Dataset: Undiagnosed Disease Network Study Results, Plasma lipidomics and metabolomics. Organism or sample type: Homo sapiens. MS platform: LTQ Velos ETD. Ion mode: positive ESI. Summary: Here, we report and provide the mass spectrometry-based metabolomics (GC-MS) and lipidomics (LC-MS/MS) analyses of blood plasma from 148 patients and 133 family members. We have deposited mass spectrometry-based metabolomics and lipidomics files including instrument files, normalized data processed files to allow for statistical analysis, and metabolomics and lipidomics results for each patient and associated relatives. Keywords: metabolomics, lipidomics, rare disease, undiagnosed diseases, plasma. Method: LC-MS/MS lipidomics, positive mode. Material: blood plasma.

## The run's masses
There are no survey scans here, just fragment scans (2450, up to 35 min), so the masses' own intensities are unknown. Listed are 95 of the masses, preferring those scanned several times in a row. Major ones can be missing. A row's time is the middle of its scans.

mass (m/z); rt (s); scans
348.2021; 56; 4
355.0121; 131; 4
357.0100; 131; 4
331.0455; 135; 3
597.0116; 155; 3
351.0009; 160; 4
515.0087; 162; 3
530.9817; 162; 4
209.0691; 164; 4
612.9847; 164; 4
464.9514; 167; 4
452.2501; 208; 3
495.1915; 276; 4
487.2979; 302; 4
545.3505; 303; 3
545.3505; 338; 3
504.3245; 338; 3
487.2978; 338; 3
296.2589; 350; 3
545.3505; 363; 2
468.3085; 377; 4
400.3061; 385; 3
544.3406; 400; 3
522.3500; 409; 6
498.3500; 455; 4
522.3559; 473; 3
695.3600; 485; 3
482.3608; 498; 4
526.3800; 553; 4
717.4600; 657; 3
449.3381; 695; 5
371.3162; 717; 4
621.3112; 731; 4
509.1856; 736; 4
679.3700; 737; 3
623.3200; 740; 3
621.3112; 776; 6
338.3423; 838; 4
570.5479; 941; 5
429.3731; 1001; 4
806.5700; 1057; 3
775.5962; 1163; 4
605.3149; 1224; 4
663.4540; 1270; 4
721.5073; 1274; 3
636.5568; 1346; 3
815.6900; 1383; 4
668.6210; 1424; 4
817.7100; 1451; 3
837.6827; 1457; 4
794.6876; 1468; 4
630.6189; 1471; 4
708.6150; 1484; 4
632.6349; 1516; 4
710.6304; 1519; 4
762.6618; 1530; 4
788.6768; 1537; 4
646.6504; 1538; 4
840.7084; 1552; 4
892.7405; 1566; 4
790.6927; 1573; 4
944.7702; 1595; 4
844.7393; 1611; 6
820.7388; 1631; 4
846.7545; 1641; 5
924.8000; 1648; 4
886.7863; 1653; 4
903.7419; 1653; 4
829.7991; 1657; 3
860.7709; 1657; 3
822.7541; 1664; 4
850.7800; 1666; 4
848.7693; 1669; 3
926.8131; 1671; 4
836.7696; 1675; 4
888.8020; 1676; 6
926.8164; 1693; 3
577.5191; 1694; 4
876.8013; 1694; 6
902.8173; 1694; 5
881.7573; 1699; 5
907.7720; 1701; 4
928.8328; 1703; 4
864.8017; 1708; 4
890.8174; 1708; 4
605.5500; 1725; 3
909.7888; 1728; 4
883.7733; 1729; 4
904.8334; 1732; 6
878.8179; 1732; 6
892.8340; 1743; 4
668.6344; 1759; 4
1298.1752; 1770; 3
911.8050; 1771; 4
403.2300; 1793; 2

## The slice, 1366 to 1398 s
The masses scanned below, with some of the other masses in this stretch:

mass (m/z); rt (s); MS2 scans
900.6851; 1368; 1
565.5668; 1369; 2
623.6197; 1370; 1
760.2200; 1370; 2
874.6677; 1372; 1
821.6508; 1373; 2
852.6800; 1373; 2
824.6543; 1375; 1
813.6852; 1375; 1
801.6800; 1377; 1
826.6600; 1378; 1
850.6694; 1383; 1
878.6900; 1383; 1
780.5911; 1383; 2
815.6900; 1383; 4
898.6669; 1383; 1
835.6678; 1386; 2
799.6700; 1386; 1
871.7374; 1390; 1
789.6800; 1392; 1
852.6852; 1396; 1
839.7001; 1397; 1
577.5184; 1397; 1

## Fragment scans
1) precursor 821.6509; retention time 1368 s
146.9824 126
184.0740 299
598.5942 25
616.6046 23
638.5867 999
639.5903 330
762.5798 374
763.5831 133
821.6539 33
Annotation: Likely formula C46H91N2O6P ([M+Na]+, ion C46H91N2NaO6P+). Estimated probability 0.99.
Assigned peaks: 821.6539: C46H91N2NaO6P+ (precursor); 762.5798: C43H82NNaO6P+ (loss of C3H9N); 146.9824: C2H5NaO4P+

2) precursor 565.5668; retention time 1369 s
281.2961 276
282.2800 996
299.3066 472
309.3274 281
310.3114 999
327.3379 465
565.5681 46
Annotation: Likely N-[2-(hexadecanoylamino)ethyl]octadecanamide, CCCCCCCCCCCCCCCCCC(=O)NCCNC(=O)CCCCCCCCCCCCCCC or a close isomer (C36H72N2O2, [M+H]+). Estimated probability 0.73.
Assigned peaks: 565.5681: C36H73N2O2+ (precursor); 327.3379: C20H43N2O+; 310.3114: C20H40NO+; 309.3274: C20H41N2+; 299.3066: C18H39N2O+; 282.2800: C18H36NO+; 281.2961: C18H37N2+

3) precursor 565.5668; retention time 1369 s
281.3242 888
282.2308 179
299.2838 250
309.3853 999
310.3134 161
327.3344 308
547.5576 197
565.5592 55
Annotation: Composition C36H73N2O2+; not identified further. This scan alone may not settle the call. Some main peaks are unassigned, so the spectrum may be mixed.

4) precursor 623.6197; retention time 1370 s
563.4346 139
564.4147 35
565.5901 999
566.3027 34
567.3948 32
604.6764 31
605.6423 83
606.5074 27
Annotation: Reads as inorganic or metal-containing ion. This scan alone may not settle the call. Estimated probability 0.78.

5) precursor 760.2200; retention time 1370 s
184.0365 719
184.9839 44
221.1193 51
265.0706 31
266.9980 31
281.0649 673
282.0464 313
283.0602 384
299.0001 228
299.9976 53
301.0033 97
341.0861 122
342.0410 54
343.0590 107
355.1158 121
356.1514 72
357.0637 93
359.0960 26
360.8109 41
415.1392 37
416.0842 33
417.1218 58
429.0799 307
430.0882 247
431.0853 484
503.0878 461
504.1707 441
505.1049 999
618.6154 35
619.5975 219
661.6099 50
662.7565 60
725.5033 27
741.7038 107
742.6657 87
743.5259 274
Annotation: Reads as siloxane background ion. This scan alone may not settle the call. Estimated probability 0.93.

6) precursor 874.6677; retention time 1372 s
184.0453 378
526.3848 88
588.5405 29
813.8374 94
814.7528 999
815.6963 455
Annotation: Tentative composition C52H93NO7P+. This scan alone may not settle the call.

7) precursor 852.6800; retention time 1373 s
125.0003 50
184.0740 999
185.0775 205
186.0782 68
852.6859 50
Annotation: Lipid: PC O-42:4 (C50H94NO7P, [M+H]+).
Assigned peaks: 852.6859: C50H95NO7P+ (precursor); 184.0740: C5H15NO4P+; 125.0003: C2H6O4P+

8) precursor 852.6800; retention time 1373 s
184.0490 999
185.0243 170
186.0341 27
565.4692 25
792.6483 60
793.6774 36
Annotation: Tentative composition C50H95NO7P+. This scan alone may not settle the call. Estimated probability 0.73.

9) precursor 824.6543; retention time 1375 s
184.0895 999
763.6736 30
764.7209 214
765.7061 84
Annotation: Tentative composition C48H91NO7P+. This scan alone may not settle the call. Estimated probability 0.72.

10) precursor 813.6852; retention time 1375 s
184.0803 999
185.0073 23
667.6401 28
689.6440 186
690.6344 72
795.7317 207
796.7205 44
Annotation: Tentative composition C47H94N2O6P+. This scan alone may not settle the call.

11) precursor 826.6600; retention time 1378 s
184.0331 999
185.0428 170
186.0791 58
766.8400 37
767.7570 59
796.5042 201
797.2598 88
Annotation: Tentative composition C48H91NO7P+. What was isolated is the M+2 isotope of that ion.

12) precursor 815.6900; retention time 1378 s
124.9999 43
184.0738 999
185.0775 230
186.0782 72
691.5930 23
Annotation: Tentative composition C47H94N2O6P+. What was isolated is the M+2 isotope of that ion. Estimated probability 0.53.

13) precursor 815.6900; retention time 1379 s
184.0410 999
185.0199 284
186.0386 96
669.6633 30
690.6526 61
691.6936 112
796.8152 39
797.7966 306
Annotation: Tentative composition C47H94N2O6P+. What was isolated is the M+2 isotope of that ion.

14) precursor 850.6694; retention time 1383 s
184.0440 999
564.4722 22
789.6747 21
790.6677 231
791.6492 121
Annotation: Tentative composition C50H93NO7P+. This scan alone may not settle the call. Estimated probability 0.83.

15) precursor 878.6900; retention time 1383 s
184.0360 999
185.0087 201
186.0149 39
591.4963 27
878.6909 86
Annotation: Tentative composition C52H95NO7P+. What was isolated is the M+2 isotope of that ion.

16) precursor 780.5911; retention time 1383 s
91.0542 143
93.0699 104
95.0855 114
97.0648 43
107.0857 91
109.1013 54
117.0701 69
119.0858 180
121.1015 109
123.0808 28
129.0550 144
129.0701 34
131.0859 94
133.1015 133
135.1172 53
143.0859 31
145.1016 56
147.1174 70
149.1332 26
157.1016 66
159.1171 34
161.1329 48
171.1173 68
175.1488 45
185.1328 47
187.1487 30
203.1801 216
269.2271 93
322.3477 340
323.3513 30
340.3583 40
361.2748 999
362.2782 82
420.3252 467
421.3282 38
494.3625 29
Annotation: Composition C45H83NO7P+; not identified further. Estimated probability 1.00.
Assigned peaks: 361.2748: C23H37O3+; 322.3477: C22H44N+; 269.2271: C20H29+; 203.1801: C15H23+; 185.1328: C14H17+; 175.1488: C13H19+; 171.1173: C13H15+; 161.1329: C12H17+; 157.1016: C12H13+; 147.1174: C11H15+; 145.1016: C11H13+; 135.1172: C10H15+; 133.1015: C10H13+; 131.0859: C10H11+; 129.0550: C6H9O3+; 121.1015: C9H13+; 119.0858: C9H11+; 117.0701: C9H9+; 109.1013: C8H13+; 107.0857: C8H11+; 97.0648: C6H9O+; 95.0855: C7H11+; 93.0699: C7H9+; 91.0542: C7H7+

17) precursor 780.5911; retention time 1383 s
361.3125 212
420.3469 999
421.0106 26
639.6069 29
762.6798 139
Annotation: Tentative composition C45H83NO7P+. Estimated probability 0.82.
Assigned peaks: 420.3469: C26H46NO3+

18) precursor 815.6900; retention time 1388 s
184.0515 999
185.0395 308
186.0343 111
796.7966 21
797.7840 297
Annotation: Tentatively the lipid SM 42:2;O2 (C47H93N2O6P, [M+H]+). What was isolated is the M+2 isotope of that ion. Estimated probability 0.53.

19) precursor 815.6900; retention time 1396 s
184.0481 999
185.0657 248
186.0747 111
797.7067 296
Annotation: Tentative composition C47H94N2O6P+. What was isolated is the M+2 isotope of that ion.

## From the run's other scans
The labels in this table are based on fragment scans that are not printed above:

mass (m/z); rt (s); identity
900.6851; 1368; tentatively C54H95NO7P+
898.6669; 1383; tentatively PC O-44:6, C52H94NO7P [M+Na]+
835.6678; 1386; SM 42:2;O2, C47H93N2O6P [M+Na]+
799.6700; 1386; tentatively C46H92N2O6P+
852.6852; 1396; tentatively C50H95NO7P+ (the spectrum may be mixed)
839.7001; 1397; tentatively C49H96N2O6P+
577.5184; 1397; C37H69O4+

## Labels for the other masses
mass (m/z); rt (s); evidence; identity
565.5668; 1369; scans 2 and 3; likely N-[2-(hexadecanoylamino)ethyl]octadecanamide or an isomer, C36H72N2O2 [M+H]+, usually a lab contaminant
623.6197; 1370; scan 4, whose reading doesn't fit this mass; not assigned
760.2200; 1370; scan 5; probably a siloxane background ion
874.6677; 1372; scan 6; tentatively C52H93NO7P+
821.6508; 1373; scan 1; probably C46H91N2O6P [M+Na]+
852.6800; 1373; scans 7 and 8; PC O-42:4, C50H94NO7P [M+H]+
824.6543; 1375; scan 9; tentatively C48H91NO7P+
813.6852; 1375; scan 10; tentatively C47H94N2O6P+
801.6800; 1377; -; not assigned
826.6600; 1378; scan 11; perhaps an isotope peak of C48H91NO7P+
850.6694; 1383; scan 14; tentatively C50H93NO7P+
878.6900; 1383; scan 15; perhaps an isotope peak of C52H95NO7P+
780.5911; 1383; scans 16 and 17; C45H83NO7P+
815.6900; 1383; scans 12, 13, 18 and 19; perhaps an isotope peak of C47H94N2O6P+
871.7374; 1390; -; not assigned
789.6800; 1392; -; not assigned